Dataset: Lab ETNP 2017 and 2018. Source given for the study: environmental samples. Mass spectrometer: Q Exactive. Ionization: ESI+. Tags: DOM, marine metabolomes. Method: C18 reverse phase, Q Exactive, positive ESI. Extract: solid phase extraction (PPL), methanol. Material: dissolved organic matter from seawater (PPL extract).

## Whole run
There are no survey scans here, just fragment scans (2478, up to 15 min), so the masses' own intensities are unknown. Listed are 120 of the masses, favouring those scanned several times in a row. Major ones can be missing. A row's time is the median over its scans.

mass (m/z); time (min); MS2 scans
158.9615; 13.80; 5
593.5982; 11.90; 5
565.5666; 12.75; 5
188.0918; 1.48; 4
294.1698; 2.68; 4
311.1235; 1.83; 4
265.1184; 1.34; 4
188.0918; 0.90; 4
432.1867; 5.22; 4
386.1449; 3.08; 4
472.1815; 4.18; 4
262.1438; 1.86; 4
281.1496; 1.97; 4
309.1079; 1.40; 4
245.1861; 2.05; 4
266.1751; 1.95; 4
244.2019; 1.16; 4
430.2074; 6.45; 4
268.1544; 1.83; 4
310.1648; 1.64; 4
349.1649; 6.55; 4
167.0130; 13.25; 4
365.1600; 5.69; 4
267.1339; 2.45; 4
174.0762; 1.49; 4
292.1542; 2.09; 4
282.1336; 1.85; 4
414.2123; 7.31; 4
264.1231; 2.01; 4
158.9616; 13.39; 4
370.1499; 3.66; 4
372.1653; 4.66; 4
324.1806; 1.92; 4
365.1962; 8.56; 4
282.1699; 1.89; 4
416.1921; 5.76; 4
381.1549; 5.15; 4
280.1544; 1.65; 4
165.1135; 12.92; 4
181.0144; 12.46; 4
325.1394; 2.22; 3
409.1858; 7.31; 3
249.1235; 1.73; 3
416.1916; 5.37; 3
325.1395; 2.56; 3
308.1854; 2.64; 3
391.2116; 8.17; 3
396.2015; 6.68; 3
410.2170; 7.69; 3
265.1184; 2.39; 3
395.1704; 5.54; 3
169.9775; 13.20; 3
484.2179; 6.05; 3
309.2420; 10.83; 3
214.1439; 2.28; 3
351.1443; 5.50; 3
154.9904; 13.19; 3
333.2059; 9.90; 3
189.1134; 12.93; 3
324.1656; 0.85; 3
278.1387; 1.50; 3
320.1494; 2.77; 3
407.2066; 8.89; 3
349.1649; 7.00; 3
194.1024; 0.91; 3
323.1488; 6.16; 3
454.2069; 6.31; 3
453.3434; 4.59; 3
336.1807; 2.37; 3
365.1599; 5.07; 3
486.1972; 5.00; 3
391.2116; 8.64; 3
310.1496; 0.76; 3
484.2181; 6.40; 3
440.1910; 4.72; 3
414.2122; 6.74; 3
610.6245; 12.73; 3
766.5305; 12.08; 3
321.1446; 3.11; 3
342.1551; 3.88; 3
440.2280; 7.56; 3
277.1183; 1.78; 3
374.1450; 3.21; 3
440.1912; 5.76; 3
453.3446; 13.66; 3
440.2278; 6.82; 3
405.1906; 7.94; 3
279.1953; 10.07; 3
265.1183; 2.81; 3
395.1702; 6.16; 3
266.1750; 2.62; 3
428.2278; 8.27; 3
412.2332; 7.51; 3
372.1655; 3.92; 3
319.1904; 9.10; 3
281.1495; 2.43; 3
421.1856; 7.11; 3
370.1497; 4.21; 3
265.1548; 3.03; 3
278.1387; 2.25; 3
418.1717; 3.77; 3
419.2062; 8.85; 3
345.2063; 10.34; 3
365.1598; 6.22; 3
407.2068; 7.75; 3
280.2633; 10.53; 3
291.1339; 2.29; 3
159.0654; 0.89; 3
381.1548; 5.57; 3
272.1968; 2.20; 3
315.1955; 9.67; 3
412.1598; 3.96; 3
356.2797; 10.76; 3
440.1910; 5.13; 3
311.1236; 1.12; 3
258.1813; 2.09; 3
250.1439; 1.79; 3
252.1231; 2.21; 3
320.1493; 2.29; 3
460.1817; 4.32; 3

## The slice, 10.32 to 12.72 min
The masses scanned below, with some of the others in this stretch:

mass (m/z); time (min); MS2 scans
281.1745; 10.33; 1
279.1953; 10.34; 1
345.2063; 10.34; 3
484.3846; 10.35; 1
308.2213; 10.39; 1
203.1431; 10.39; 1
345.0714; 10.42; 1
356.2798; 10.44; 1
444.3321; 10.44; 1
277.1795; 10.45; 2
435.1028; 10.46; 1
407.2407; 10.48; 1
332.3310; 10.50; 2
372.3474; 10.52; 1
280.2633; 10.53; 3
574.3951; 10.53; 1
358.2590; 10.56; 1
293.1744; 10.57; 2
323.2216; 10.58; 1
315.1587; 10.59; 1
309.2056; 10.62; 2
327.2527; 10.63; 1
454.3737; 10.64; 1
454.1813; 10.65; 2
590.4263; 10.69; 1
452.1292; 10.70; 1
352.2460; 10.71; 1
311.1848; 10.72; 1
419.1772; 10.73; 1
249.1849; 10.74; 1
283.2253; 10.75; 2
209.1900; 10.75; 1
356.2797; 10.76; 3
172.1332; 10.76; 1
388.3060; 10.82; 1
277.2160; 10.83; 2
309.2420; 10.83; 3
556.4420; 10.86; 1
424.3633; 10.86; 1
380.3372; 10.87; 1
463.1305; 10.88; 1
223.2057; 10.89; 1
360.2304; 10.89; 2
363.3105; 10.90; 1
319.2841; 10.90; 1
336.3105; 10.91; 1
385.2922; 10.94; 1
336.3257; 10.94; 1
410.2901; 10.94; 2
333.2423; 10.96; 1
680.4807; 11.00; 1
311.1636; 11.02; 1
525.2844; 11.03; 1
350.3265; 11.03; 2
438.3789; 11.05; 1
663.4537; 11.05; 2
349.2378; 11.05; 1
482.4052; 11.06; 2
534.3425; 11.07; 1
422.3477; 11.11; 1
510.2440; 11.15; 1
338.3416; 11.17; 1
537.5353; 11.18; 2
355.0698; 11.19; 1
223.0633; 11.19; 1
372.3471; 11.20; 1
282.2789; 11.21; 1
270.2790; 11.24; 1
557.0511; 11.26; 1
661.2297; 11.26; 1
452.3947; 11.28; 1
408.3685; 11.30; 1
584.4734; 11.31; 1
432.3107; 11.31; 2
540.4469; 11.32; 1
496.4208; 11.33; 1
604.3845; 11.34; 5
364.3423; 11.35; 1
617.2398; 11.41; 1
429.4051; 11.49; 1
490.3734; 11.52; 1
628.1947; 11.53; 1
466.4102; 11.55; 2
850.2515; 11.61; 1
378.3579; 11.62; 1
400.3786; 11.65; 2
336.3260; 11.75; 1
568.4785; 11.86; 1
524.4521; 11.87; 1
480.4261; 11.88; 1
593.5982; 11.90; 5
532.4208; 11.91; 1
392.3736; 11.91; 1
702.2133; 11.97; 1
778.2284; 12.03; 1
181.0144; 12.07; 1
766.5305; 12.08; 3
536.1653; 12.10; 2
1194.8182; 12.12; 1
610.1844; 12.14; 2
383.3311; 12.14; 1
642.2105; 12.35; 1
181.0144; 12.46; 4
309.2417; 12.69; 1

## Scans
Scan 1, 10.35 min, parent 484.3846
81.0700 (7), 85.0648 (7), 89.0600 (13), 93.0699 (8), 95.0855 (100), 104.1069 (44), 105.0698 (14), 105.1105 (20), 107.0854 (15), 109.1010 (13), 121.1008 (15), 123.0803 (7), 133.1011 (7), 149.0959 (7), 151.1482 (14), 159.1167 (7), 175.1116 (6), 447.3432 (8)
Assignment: Composition C24H54NO8+; not identified further. Likely class: Organooxygen compounds. A better scan would help confirm this.
Peak assignments: 81.0700 C6H9+ | 85.0648 C5H9O+ | 89.0600 C4H9O2+ | 93.0699 C7H9+ | 95.0855 C7H11+ | 105.0698 C8H9+ | 107.0854 C8H11+ | 109.1010 C8H13+ | 121.1008 C9H13+ | 123.0803 C8H11O+ | 133.1011 C10H13+ | 149.0959 C10H13O+ | 151.1482 C11H19+ | 159.1167 C12H15+ | 175.1116 C12H15O+

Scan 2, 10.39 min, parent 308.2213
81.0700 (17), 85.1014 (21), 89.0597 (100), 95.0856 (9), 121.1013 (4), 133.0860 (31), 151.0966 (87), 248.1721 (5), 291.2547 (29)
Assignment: Tentative composition C18H30NO3+. A better scan would help confirm this.
Peak assignments: 81.0700 C6H9+ | 85.1014 C6H13+ | 95.0856 C7H11+ | 121.1013 C9H13+

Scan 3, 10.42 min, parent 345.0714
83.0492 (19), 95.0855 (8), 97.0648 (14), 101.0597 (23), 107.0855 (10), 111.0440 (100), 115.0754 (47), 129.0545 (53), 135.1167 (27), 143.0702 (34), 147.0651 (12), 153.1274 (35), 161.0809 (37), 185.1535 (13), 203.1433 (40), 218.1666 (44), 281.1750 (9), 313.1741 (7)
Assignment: Small ions: 143.0702 C7H11O3+, 135.1167 C10H15+, 129.0545 C6H9O3+, 115.0754 C6H11O2+, 111.0440 C6H7O2+, 107.0855 C8H11+, 101.0597 C5H9O2+, 97.0648 C6H9O+, 95.0855 C7H11+, 83.0492 C5H7O+. Ranked ion formulas (unconfirmed): C12H19NaO8P+, score 0.16.

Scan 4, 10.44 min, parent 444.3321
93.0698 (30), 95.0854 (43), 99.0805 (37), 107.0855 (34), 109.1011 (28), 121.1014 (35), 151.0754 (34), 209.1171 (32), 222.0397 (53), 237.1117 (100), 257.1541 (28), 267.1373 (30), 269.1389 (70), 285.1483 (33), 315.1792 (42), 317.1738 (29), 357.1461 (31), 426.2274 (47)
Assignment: C24H46NO6+; most likely C24H42O6 as [M+NH4]+. No structure assigned.
Peak assignments: 93.0698 C7H9+ | 95.0854 C7H11+ | 99.0805 C6H11O+ | 107.0855 C8H11+ | 109.1011 C8H13+ | 121.1014 C9H13+ | 151.0754 C9H11O2+ | 209.1171 C12H17O3+ | 237.1117 C13H17O4+ | 315.1792 C16H27O6+

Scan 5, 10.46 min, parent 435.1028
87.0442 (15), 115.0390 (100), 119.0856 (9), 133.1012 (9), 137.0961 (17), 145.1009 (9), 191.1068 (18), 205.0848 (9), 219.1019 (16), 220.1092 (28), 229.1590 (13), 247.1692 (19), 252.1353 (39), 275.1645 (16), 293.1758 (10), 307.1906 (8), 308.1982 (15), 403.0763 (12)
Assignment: Neutral losses: CH4O to 403.0763. Small ions: 145.1009 C11H13+, 137.0961 C9H13O+, 133.1012 C10H13+, 119.0856 C9H11+, 115.0390 C5H7O3+, 87.0442 C4H7O2+.

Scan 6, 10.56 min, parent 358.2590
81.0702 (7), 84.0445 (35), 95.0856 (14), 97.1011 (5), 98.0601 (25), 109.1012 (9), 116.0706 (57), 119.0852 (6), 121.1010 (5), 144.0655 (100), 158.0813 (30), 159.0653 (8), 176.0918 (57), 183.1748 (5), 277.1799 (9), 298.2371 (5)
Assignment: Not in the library, but it fragments like aminoadipic-acid-C12:0 (CCCCCCCCCCCC(=O)NC(CCCC(=O)O)C(=O)O) offset by +14.0157 = +CH2. So [M+H]+ of C19H35NO5. Likely change: one more CH2 (methylated form or homolog). Treat the relationship as a lead only.
Peak assignments: 81.0702 C6H9+ | 84.0445 C4H6NO+ | 95.0856 C7H11+ | 97.1011 C7H13+ | 98.0601 C5H8NO+ | 109.1012 C8H13+ | 116.0706 C5H10NO2+ | 144.0655 C6H10NO3+ | 158.0813 C7H12NO3+ | 159.0653 C7H11O4+ | 176.0918 C7H14NO4+ | 183.1748 C12H23O+ | 298.2371 C17H32NO3+ (C2H4O2 lost)

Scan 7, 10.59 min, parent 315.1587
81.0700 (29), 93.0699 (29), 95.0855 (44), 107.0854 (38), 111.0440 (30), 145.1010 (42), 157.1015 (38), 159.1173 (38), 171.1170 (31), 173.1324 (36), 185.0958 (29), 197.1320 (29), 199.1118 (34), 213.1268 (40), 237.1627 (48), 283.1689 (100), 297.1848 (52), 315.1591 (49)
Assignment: Tentative composition C19H23O4+.
Peak assignments: 81.0700 C6H9+ | 93.0699 C7H9+ | 95.0855 C7H11+ | 107.0854 C8H11+ | 111.0440 C6H7O2+ | 145.1010 C11H13+ | 157.1015 C12H13+ | 159.1173 C12H15+ | 171.1170 C13H15+ | 173.1324 C13H17+ | 185.0958 C13H13O+ | 197.1320 C15H17+ | 199.1118 C14H15O+ | 213.1268 C15H17O+ | 237.1627 C18H21+ (CH2O4 lost) | 315.1591 precursor

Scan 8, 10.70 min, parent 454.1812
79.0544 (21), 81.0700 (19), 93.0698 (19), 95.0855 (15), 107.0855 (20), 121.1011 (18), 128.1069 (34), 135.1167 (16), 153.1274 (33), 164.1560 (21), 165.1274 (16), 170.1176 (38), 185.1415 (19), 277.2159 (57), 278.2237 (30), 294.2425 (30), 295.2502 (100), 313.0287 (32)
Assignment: Small ions: 170.1176 C9H16NO2+, 165.1274 C11H17O+, 153.1274 C10H17O+, 135.1167 C10H15+, 128.1069 C7H14NO+, 121.1011 C9H13+, 107.0855 C8H11+, 95.0855 C7H11+, 93.0698 C7H9+, 81.0700 C6H9+, 79.0544 C6H7+.

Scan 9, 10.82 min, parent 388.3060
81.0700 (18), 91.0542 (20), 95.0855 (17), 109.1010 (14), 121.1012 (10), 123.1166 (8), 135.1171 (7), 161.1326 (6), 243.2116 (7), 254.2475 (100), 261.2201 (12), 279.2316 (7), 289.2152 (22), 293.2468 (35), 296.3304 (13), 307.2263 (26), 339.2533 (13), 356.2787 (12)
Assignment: Composition C21H42NO5+; not identified further.
Peak assignments: 81.0700 C6H9+ | 91.0542 C7H7+ | 95.0855 C7H11+ | 109.1010 C8H13+ | 121.1012 C9H13+ | 123.1166 C9H15+ | 135.1171 C10H15+ | 161.1326 C12H17+ | 243.2116 C18H27+ | 254.2475 C16H32NO+ | 261.2201 C18H29O+ | 279.2316 C18H31O2+ | 289.2152 C19H29O2+ | 293.2468 C19H33O2+ | 307.2263 C19H31O3+ | 339.2533 C20H35O4+ | 356.2787 C20H38NO4+ (CH4O lost)

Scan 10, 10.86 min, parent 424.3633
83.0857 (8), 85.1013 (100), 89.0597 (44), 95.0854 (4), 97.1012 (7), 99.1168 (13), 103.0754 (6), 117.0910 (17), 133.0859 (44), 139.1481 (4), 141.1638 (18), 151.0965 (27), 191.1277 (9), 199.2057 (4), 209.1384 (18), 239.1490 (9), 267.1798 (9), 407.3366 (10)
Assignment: C22H50NO6+; most likely C22H46O6 as [M+NH4]+. No structure assigned. Likely class: Organooxygen compounds.
Possible structures for C22H46O6 [M+NH4]+ (probability): CCCCCCCCCCOCC(C)OCC(C)OCCOCCOCCO (in silico) (0.17) | other (0.83)
Peak assignments: 83.0857 C6H11+ | 85.1013 C6H13+ | 95.0854 C7H11+ | 97.1012 C7H13+ | 99.1168 C7H15+ | 103.0754 C5H11O2+ | 117.0910 C6H13O2+ | 139.1481 C10H19+ | 141.1638 C10H21+ | 151.0965 C6H15O4+ | 191.1277 C9H19O4+ | 199.2057 C13H27O+ | 209.1384 C9H21O5+ | 239.1490 C10H23O6+ | 267.1798 C12H27O6+ | 407.3366 C22H47O6+ (NH3 lost)

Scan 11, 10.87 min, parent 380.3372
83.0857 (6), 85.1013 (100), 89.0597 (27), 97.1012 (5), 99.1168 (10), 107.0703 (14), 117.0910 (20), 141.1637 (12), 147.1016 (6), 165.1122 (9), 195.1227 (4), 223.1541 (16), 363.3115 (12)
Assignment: C20H46NO5+; most likely C20H42O5 as [M+NH4]+. No structure assigned. Likely class: Organooxygen compounds.
Peak assignments: 83.0857 C6H11+ | 85.1013 C6H13+ | 97.1012 C7H13+ | 99.1168 C7H15+ | 107.0703 C4H11O3+ | 117.0910 C6H13O2+ | 141.1637 C10H21+ | 147.1016 C7H15O3+ | 165.1122 C7H17O4+ | 195.1227 C8H19O5+ | 223.1541 C10H23O5+ | 363.3115 C20H43O5+ (NH3 lost)

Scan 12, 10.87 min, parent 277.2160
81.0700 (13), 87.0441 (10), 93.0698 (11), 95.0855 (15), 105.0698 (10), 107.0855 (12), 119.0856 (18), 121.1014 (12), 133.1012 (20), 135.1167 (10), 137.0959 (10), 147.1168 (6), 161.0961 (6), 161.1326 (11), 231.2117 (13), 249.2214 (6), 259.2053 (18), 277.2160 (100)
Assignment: Composition C18H29O2+; not identified further.
Peak assignments: 81.0700 C6H9+ | 87.0441 C4H7O2+ | 93.0698 C7H9+ | 95.0855 C7H11+ | 105.0698 C8H9+ | 107.0855 C8H11+ | 119.0856 C9H11+ | 121.1014 C9H13+ | 133.1012 C10H13+ | 135.1167 C10H15+ | 137.0959 C9H13O+ | 147.1168 C11H15+ | 161.0961 C11H13O+ | 161.1326 C12H17+ | 231.2117 C17H27+ (CH2O2 lost) | 249.2214 C17H29O+ (CO lost) | 259.2053 C18H27O+ (H2O lost) | 277.2160 precursor

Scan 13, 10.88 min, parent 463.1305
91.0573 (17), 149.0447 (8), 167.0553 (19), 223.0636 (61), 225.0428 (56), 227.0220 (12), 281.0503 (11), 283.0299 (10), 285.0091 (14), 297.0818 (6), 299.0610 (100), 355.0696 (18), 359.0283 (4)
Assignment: C23H25F3N2O5S, [M+H-2H2O]+, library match (level 2). SMILES CC1CN(c2ccc(OC(F)(F)F)cc2)CC(C)N1S(=O)(=O)c1cccc2c1CC(C(=O)O)C2.
Peak assignments: 91.0573 C4H11S+ | 299.0610 C16H13NO3S+• | 359.0283 C17H9F2N2O3S+

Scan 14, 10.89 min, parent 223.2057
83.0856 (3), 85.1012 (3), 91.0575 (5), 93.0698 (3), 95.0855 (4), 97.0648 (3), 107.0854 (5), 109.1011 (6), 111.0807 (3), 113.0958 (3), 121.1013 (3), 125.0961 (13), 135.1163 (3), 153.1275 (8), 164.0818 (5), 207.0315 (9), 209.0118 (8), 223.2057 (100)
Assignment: C15H27O+; most likely C15H26O as [M+H]+. No structure assigned.
Peak assignments: 83.0856 C6H11+ | 85.1012 C6H13+ | 93.0698 C7H9+ | 95.0855 C7H11+ | 97.0648 C6H9O+ | 107.0854 C8H11+ | 109.1011 C8H13+ | 111.0807 C7H11O+ | 113.0958 C7H13O+ | 121.1013 C9H13+ | 125.0961 C8H13O+ (C7H14 lost) | 135.1163 C10H15+ (C5H12O lost) | 153.1275 C10H17O+ (C5H10 lost) | 223.2057 precursor

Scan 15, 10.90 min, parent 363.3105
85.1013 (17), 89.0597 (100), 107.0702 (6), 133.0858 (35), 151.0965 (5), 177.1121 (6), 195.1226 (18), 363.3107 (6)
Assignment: Comes out with scan 11, and the two masses fit one molecule, C20H42O5, as [M+NH4]+ there and [M+H]+ here. Tentatively 3,6,9,12-Tetraoxatetracosan-1-ol, CCCCCCCCCCCCOCCOCCOCCOCCO or a related isomer (C20H42O5, [M+H]+). Likely class: Organooxygen compounds.
Possible structures for C20H42O5 [M+H]+ (probability): 3,6,9,12-Tetraoxatetracosan-1-ol, CCCCCCCCCCCCOCCOCCOCCOCCO (0.30) | 2-[2-[2-[2-(3-methylundecoxy)ethoxy]ethoxy]ethoxy]ethanol, CCCCCCCCC(C)CCOCCOCCOCCOCCO (0.03) | other (0.67)
Peak assignments: 85.1013 C6H13+ | 107.0702 C4H11O3+ | 151.0965 C6H15O4+ | 195.1226 C8H19O5+ | 363.3107 precursor

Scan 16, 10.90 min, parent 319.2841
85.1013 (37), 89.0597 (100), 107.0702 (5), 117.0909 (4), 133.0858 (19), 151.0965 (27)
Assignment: Composition C18H39O4+; not identified further. Likely class: Organooxygen compounds.
Peak assignments: 85.1013 C6H13+ | 107.0702 C4H11O3+ | 117.0909 C6H13O2+ | 151.0965 C6H15O4+

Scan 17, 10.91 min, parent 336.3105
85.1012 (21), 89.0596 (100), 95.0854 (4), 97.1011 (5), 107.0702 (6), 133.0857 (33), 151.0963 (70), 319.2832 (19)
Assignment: [M+NH4]+ of C18H38O4; probably Triethylene Glycol Monododecyl Ether, CCCCCCCCCCCCOCCOCCOCCO or a near isomer. Likely class: Organooxygen compounds.
Peak assignments: 85.1012 C6H13+ | 95.0854 C7H11+ | 97.1011 C7H13+ | 107.0702 C4H11O3+ | 151.0963 C6H15O4+ | 319.2832 C18H39O4+ (NH3 lost)

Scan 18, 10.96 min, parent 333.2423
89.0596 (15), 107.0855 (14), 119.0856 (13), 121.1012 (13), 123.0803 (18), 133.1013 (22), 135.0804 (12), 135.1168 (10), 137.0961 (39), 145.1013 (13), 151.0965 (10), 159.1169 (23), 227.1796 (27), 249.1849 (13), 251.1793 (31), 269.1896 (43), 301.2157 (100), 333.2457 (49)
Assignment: Composition C21H33O3+; not identified further.
Peak assignments: 107.0855 C8H11+ | 119.0856 C9H11+ | 121.1012 C9H13+ | 123.0803 C8H11O+ | 133.1013 C10H13+ | 135.0804 C9H11O+ | 135.1168 C10H15+ | 137.0961 C9H13O+ | 145.1013 C11H13+ | 159.1169 C12H15+ | 227.1796 C17H23+ | 249.1849 C16H25O2+ (C5H8O lost) | 251.1793 C19H23+ | 269.1896 C19H25O+ | 301.2157 C20H29O2+ (CH4O lost) | 333.2457 precursor

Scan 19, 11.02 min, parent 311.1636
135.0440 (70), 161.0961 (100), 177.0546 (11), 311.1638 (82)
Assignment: [M+H]+ of Avobenzone (C20H22O3); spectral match. COc1ccc(C(=O)CC(=O)c2ccc(C(C)(C)C)cc2)cc1. (Phenylpropanoids and polyketides / Linear 1,3-diarylpropanoids).
Peak assignments: 135.0440 C8H7O2+ methylenedioxybenzyl or methoxybenzoyl | 161.0961 C11H13O+ | 177.0546 C10H9O3+ | 311.1638 precursor

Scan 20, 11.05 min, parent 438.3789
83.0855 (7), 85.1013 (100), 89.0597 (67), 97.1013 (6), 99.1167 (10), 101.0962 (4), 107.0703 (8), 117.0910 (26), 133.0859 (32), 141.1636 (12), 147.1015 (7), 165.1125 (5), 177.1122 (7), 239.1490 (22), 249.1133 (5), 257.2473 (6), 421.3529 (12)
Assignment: C23H52NO6+; most likely C23H48O6 as [M+NH4]+. No structure assigned. Likely class: Organooxygen compounds.
Possible structures for C23H48O6 [M+NH4]+ (probability): CCCCCCCCCCOCC(C)OCC(C)OCC(C)OCCOCCO (in silico) (0.17) | other (0.83)
Peak assignments: 83.0855 C6H11+ | 85.1013 C6H13+ | 97.1013 C7H13+ | 99.1167 C7H15+ | 101.0962 C6H13O+ | 107.0703 C4H11O3+ | 117.0910 C6H13O2+ | 141.1636 C10H21+ | 147.1015 C7H15O3+ | 165.1125 C7H17O4+ | 239.1490 C10H23O6+ | 421.3529 C23H49O6+ (NH3 lost)

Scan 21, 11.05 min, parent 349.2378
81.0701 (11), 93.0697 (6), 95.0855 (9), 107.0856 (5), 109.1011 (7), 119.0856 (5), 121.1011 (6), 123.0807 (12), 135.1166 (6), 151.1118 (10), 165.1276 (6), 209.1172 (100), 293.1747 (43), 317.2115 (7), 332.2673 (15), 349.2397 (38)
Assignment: Composition C21H33O4+; not identified further.
Peak assignments: 81.0701 C6H9+ | 93.0697 C7H9+ | 95.0855 C7H11+ | 107.0856 C8H11+ | 109.1011 C8H13+ | 119.0856 C9H11+ | 121.1011 C9H13+ | 123.0807 C8H11O+ | 135.1166 C10H15+ | 151.1118 C10H15O+ | 165.1276 C11H17O+ | 209.1172 C12H17O3+ | 293.1747 C17H25O4+ (C4H8 lost) | 317.2115 C20H29O3+ (CH4O lost) | 349.2397 precursor

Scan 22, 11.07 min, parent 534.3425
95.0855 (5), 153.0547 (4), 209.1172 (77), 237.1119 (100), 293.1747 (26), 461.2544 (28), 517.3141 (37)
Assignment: C30H48NO7+; most likely C30H44O7 as [M+NH4]+. No structure assigned.
Peak assignments: 95.0855 C7H11+ | 153.0547 C8H9O3+ | 209.1172 C12H17O3+ | 237.1119 C13H17O4+ | 293.1747 C17H25O4+ | 461.2544 C26H37O7+ (C4H11N lost) | 517.3141 C30H45O7+ (NH3 lost)

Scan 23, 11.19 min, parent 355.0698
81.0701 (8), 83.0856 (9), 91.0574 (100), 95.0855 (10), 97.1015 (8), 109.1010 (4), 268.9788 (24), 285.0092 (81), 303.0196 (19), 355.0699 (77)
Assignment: Small ions: 97.1015 C7H13+, 95.0855 C7H11+, 83.0856 C6H11+, 81.0701 C6H9+.

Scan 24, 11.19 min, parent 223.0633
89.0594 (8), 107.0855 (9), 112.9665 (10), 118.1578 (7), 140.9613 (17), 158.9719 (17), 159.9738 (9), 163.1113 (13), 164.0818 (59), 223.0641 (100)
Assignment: Reads as iron adduct ion (FeC8H18NONa+). A better scan would help confirm this.

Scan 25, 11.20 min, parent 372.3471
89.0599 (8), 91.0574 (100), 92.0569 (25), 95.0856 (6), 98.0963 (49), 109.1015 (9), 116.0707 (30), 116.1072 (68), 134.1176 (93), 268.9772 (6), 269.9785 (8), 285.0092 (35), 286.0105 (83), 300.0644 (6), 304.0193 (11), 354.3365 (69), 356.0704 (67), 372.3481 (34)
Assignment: C22H46NO3+; most likely C22H45NO3 as [M+H]+. No structure assigned.

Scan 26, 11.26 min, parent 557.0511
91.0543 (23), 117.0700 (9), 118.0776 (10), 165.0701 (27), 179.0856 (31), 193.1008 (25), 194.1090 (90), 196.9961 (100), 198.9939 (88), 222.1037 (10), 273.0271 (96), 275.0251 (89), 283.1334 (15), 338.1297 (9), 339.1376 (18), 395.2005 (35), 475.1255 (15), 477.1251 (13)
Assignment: Small ions: 117.0700 C9H9+, 91.0543 C7H7+. Commonly read as 91.0543 (benzyl or tropylium), though other structures fit.

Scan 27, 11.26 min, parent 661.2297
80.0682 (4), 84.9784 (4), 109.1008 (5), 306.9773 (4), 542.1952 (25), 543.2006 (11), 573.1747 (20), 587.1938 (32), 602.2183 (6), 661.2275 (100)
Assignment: Tentative composition C37H33N4O8+.
Peak assignments: 109.1008 C8H13+ | 542.1952 C35H28NO5+ | 573.1747 C33H25N4O6+ (C4H8O2 lost) | 587.1938 C34H27N4O6+ (C3H6O2 lost) | 661.2275 precursor

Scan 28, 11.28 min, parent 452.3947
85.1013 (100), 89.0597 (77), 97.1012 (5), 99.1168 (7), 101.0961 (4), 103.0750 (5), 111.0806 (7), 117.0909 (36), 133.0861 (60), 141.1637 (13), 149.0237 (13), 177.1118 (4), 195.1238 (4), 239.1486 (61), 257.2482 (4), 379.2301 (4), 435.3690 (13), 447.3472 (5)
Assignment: Tentatively CCCCCCCCCCCCCCOCCOCCOCCOCCOCCO or a related isomer (C24H50O6, [M+NH4]+). Likely class: Organooxygen compounds.
Peak assignments: 85.1013 C6H13+ | 97.1012 C7H13+ | 99.1168 C7H15+ | 101.0961 C6H13O+ | 103.0750 C5H11O2+ | 111.0806 C7H11O+ | 117.0909 C6H13O2+ | 141.1637 C10H21+ | 239.1486 C10H23O6+ | 435.3690 C24H51O6+ (NH3 lost)

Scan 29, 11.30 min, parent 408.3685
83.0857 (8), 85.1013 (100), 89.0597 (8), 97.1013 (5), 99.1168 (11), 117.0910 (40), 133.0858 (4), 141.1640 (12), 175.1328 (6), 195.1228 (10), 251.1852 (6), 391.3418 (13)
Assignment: C22H50NO5+; most likely C22H46O5 as [M+NH4]+. No structure assigned. Likely class: Organooxygen compounds.
Possible structures for C22H46O5 [M+NH4]+ (probability): CCCCCCCCCCOCC(C)OCC(C)OCC(C)OCC(C)O (0.25) | 2-[2-[2-(2-tetradecoxyethoxy)ethoxy]ethoxy]ethanol, CCCCCCCCCCCCCCOCCOCCOCCOCCO (0.14) | 1-[2-[2-[2-(2-butoxyethoxy)ethoxy]ethoxy]ethoxy]decane, CCCCCCCCCCOCCOCCOCCOCCOCCCC (0.10) | other (0.51)
Peak assignments: 83.0857 C6H11+ | 85.1013 C6H13+ | 97.1013 C7H13+ | 99.1168 C7H15+ | 117.0910 C6H13O2+ | 141.1640 C10H21+ | 175.1328 C9H19O3+ | 195.1228 C8H19O5+ | 251.1852 C12H27O5+ | 391.3418 C22H47O5+ (NH3 lost)

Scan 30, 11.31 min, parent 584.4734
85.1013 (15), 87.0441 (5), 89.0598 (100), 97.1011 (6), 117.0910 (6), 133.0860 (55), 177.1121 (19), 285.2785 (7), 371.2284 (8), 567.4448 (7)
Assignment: Tentatively CCCCCCCCCCCCCCOCCOCCOCCOCCOCCOCCOCCOCCO or a related isomer (C30H62O9, [M+NH4]+). Likely class: Organooxygen compounds.
Peak assignments: 85.1013 C6H13+ | 87.0441 C4H7O2+ | 89.0598 C4H9O2+ | 97.1011 C7H13+ | 117.0910 C6H13O2+ | 133.0860 C6H13O3+ | 177.1121 C8H17O4+ | 285.2785 C18H37O2+ | 371.2284 C16H35O9+ | 567.4448 C30H63O9+ (NH3 lost)

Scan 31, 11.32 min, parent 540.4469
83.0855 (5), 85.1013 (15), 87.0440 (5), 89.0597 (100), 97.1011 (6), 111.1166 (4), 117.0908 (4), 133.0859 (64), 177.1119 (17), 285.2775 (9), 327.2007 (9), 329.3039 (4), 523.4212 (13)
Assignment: Tentatively CCCCCCCCCCCCCCOCCOCCOCCOCCOCCOCCOCCO or a related isomer (C28H58O8, [M+NH4]+). Likely class: Organooxygen compounds.
Peak assignments: 83.0855 C6H11+ | 85.1013 C6H13+ | 87.0440 C4H7O2+ | 97.1011 C7H13+ | 111.1166 C8H15+ | 117.0908 C6H13O2+ | 285.2775 C18H37O2+ | 327.2007 C14H31O8+ | 523.4212 C28H59O8+ (NH3 lost)

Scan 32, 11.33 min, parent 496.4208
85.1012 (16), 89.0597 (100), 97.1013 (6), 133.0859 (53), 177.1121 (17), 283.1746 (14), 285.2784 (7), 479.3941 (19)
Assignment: Tentatively 3,6,9,12,15,18-Hexaoxadotriacontan-1-ol, CCCCCCCCCCCCCCOCCOCCOCCOCCOCCOCCO or a related isomer (C26H54O7, [M+NH4]+). Likely class: Organooxygen compounds.
Peak assignments: 85.1012 C6H13+ | 97.1013 C7H13+ | 283.1746 C12H27O7+ | 479.3941 C26H55O7+ (NH3 lost)

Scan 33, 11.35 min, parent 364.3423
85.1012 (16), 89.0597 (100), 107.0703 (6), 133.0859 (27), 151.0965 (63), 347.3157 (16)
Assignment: Tentatively 2-[2-(2-tetradecoxyethoxy)ethoxy]ethanol, CCCCCCCCCCCCCCOCCOCCOCCO or a related isomer (C20H42O4, [M+NH4]+). Likely class: Organooxygen compounds.
Peak assignments: 85.1012 C6H13+ | 107.0703 C4H11O3+ | 151.0965 C6H15O4+ | 347.3157 C20H43O4+ (NH3 lost)

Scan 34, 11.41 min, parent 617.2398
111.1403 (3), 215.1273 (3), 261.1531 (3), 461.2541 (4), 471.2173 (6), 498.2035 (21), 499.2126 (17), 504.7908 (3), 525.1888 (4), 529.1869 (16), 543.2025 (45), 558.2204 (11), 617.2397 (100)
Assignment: Tentative composition C36H33N4O6+.
Possible structures for C36H32N4O6 [M+H]+ (probability): C=CC1=C(C)C2=NC1=CC1=NC(=CC3=NC4=C(C5=NC(=C2)C(C)=C5C=CC(=O)OC)C(O)(C(=O)OC)C(=O)C4=C3C)C(CC)=C1C (in silico) (0.07) | C=CC1=C(C)c2cc3[nH]c(cc4nc(c5c6[nH]c(cc1n2)c(CC)c6C(=O)C5(O)C(=O)OC)C(C=CC(=O)O)=C4C)c(C)c3C=C (in silico) (0.03) | other (0.90)
Peak assignments: 215.1273 C11H19O4+ | 498.2035 C29H28N3O5+ | 529.1869 C32H25N4O4+ (C4H8O2 lost) | 543.2025 C33H27N4O4+ (C3H6O2 lost) | 617.2397 precursor

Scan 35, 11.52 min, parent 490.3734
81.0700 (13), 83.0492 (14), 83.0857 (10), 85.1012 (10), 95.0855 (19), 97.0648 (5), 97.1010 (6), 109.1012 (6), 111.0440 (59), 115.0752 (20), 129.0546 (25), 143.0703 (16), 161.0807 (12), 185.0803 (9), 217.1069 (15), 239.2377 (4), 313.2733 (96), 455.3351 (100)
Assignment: Tentatively CCCCCCCCCCCC(=O)OC(CO)COC(=O)CCCCCCCC(=O)OCC or a related isomer (C26H48O7, [M+NH4]+). Likely class: Glycerolipids.
Peak assignments: 81.0700 C6H9+ | 83.0492 C5H7O+ | 83.0857 C6H11+ | 85.1012 C6H13+ | 95.0855 C7H11+ | 97.0648 C6H9O+ | 97.1010 C7H13+ | 109.1012 C8H13+ | 111.0440 C6H7O2+ | 115.0752 C6H11O2+ | 129.0546 C6H9O3+ | 143.0703 C7H11O3+ | 161.0807 C7H13O4+ | 185.0803 C9H13O4+ | 217.1069 C10H17O5+ | 239.2377 C16H31O+ | 313.2733 C19H37O3+ | 455.3351 C26H47O6+ (H2O + NH3 lost)

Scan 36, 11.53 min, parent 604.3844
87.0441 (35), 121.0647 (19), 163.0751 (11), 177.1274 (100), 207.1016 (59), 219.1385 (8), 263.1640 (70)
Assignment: Likely Cc1cc(CCC(=O)OCCOCCOCCOC(=O)CCc2cc(C)c(O)c(C(C)(C)C)c2)cc(C(C)(C)C)c1O (C34H50O8, [M+NH4]+). Likely class: Benzene and substituted derivatives.
Possible structures for C34H50O8 [M+NH4]+ (probability): Cc1cc(CCC(=O)OCCOCCOCCOC(=O)CCc2cc(C)c(O)c(C(C)(C)C)c2)cc(C(C)(C)C)c1O (0.85) | other (0.15)
Peak assignments: 87.0441 C4H7O2+ | 121.0647 C8H9O+ | 163.0751 C10H11O2+ | 177.1274 C12H17O+ | 207.1016 C12H15O3+ | 219.1385 C14H19O2+ | 263.1640 C16H23O3+

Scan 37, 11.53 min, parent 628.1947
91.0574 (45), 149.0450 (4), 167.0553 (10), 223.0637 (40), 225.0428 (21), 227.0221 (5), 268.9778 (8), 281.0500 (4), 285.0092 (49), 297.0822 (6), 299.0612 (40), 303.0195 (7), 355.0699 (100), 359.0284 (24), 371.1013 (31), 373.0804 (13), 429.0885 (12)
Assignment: Likely siloxane background ion.

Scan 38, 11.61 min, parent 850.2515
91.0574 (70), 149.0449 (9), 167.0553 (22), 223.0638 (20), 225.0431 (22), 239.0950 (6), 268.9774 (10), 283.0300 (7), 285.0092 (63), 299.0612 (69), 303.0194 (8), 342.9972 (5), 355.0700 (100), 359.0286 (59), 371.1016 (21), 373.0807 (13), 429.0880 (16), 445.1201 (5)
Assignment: Likely siloxane background ion.

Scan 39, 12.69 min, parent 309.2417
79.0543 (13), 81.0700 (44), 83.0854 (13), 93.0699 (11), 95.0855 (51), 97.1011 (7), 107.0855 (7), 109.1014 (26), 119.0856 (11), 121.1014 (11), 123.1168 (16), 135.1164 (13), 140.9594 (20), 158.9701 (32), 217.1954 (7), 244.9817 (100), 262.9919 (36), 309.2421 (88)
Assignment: Small ions: 135.1164 C10H15+, 123.1168 C9H15+, 121.1014 C9H13+, 119.0856 C9H11+, 109.1014 C8H13+, 107.0855 C8H11+, 97.1011 C7H13+, 95.0855 C7H11+, 93.0699 C7H9+, 83.0854 C6H11+, 81.0700 C6H9+, 79.0543 C6H7+.

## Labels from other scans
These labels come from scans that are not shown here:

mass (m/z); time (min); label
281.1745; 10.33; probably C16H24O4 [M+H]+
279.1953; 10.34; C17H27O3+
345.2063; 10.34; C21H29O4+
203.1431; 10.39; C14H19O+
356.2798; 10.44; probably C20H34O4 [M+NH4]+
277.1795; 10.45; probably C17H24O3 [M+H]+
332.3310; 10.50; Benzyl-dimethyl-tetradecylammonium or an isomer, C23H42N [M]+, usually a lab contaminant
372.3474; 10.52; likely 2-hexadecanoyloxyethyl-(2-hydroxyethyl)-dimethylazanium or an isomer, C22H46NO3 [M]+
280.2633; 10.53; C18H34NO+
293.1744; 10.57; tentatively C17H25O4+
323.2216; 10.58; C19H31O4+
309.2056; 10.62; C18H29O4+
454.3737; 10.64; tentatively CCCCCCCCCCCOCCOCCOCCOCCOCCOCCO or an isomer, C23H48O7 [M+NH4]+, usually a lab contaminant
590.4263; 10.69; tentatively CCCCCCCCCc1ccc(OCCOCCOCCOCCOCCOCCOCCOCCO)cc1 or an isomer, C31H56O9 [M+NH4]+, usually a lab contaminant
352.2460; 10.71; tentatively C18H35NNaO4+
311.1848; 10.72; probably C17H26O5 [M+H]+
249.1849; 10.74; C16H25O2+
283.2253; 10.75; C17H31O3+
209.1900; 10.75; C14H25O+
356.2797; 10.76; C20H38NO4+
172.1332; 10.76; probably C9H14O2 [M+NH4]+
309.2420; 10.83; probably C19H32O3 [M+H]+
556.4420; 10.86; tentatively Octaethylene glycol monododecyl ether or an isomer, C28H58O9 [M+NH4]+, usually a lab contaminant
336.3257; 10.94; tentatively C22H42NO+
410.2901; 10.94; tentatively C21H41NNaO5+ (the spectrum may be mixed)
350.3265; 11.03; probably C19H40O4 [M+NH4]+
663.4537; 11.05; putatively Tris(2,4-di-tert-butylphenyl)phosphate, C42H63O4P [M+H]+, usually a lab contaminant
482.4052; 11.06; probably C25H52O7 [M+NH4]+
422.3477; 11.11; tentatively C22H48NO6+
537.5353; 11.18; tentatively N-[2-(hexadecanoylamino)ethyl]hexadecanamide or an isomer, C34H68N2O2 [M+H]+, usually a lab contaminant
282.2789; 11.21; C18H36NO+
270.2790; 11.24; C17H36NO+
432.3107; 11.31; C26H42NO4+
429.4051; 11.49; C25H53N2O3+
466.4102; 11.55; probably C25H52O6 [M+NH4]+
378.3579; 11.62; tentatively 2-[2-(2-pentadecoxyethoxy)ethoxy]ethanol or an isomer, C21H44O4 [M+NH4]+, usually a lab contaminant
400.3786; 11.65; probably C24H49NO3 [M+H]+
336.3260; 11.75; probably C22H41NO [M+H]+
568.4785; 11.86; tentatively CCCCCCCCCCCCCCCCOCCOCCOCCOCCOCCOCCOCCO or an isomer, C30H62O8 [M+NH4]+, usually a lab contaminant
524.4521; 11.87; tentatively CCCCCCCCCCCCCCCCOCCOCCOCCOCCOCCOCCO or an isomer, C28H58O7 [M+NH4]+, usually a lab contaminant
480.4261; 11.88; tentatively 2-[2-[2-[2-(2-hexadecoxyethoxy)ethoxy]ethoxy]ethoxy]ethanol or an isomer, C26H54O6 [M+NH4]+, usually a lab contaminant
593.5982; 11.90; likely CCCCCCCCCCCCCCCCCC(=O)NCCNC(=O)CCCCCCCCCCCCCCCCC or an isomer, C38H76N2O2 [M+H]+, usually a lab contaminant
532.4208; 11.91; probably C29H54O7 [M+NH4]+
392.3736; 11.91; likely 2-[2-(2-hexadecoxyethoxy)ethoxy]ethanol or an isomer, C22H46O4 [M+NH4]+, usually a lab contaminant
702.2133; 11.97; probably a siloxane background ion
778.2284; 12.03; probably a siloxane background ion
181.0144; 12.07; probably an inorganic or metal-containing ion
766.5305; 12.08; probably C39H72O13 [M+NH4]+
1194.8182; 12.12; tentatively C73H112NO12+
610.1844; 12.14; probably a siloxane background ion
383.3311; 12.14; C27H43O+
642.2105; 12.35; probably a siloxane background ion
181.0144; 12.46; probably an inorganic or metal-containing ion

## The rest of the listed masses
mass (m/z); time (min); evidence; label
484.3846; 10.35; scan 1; probably C24H54NO8+
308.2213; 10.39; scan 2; tentatively C18H30NO3+
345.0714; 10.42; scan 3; unassigned
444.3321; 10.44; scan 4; probably C24H42O6 [M+NH4]+
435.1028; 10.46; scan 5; unassigned
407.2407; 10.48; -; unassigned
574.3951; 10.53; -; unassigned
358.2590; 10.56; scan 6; probably C19H35NO5 [M+H]+
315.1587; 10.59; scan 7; tentatively C19H23O4+
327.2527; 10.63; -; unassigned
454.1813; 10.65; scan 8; unassigned
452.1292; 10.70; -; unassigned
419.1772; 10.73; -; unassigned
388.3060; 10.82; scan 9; C21H42NO5+
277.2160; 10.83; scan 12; C18H29O2+
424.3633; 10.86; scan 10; probably C22H46O6 [M+NH4]+, in a PEG-type series, so probably a contaminant
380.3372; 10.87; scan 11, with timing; probably [M+NH4]+ of the molecule that gives 363.3105 (tentatively 3,6,9,12-Tetraoxatetracosan-1-ol or an isomer), usually a lab contaminant
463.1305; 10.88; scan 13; putatively CC1CN(c2ccc(OC(F)(F)F)cc2)CC(C)N1S(=O)(=O)c1cccc2c1CC(C(=O)O)C2, C23H25F3N2O5S [M+H-2H2O]+
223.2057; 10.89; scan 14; probably C15H26O [M+H]+
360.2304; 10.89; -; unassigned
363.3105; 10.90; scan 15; tentatively 3,6,9,12-Tetraoxatetracosan-1-ol or an isomer, C20H42O5 [M+H]+, usually a lab contaminant
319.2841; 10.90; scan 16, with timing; probably [M+H]+ of the molecule that gives 336.3105 (likely Triethylene Glycol Monododecyl Ether or an isomer), usually a lab contaminant
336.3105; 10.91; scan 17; likely Triethylene Glycol Monododecyl Ether or an isomer, C18H38O4 [M+NH4]+, usually a lab contaminant
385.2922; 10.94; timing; probably [M+Na]+ of the molecule that gives 363.3105 (tentatively 3,6,9,12-Tetraoxatetracosan-1-ol or an isomer), usually a lab contaminant
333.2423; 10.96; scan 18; C21H33O3+
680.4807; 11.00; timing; probably [M+NH4]+ of the molecule that gives 663.4537 (putatively Tris(2,4-di-tert-butylphenyl)phosphate), usually a lab contaminant
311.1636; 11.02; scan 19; putatively Avobenzone, C20H22O3 [M+H]+
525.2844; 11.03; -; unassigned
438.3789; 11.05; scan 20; probably C23H48O6 [M+NH4]+
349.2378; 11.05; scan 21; C21H33O4+
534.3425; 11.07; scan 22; probably C30H44O7 [M+NH4]+
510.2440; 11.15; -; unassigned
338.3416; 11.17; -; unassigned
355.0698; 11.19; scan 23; unassigned
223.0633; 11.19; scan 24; probably an iron adduct ion
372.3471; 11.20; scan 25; probably C22H45NO3 [M+H]+
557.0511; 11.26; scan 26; unassigned
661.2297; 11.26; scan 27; tentatively C37H33N4O8+
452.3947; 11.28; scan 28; tentatively CCCCCCCCCCCCCCOCCOCCOCCOCCOCCO or an isomer, C24H50O6 [M+NH4]+, usually a lab contaminant
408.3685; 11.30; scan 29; probably C22H46O5 [M+NH4]+, in a PEG-type series, so probably a contaminant
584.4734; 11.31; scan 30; tentatively CCCCCCCCCCCCCCOCCOCCOCCOCCOCCOCCOCCOCCO or an isomer, C30H62O9 [M+NH4]+, usually a lab contaminant
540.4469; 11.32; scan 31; tentatively CCCCCCCCCCCCCCOCCOCCOCCOCCOCCOCCOCCO or an isomer, C28H58O8 [M+NH4]+, usually a lab contaminant
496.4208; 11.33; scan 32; tentatively 3,6,9,12,15,18-Hexaoxadotriacontan-1-ol or an isomer, C26H54O7 [M+NH4]+, usually a lab contaminant
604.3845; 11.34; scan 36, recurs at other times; likely Cc1cc(CCC(=O)OCCOCCOCCOC(=O)CCc2cc(C)c(O)c(C(C)(C)C)c2)cc(C(C)(C)C)c1O, C34H50O8 [M+NH4]+, usually a lab contaminant (perhaps background, or a peak's tail)
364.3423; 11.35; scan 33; tentatively 2-[2-(2-tetradecoxyethoxy)ethoxy]ethanol or an isomer, C20H42O4 [M+NH4]+, usually a lab contaminant
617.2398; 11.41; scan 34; tentatively C36H33N4O6+
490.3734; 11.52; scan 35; tentatively CCCCCCCCCCCC(=O)OC(CO)COC(=O)CCCCCCCC(=O)OCC or an isomer, C26H48O7 [M+NH4]+
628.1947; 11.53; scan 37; probably a siloxane background ion
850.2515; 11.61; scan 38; probably a siloxane background ion
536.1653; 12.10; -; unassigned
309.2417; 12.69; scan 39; unassigned

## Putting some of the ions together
- At 10.90 min, 3 masses probably come from one molecule, tentatively 3,6,9,12-Tetraoxatetracosan-1-ol or an isomer (C20H42O5), usually a lab contaminant: 363.3105 [M+H]+, 385.2922 [M+Na]+ and 380.3372 [M+NH4]+.
- At 10.91 min, 2 masses probably come from one molecule, likely Triethylene Glycol Monododecyl Ether or an isomer (C18H38O4), usually a lab contaminant: 336.3105 [M+NH4]+ and 319.2841 [M+H]+.
- At 11.05 min, 2 masses probably come from one molecule, putatively Tris(2,4-di-tert-butylphenyl)phosphate (C42H63O4P), usually a lab contaminant: 663.4537 [M+H]+ and 680.4807 [M+NH4]+.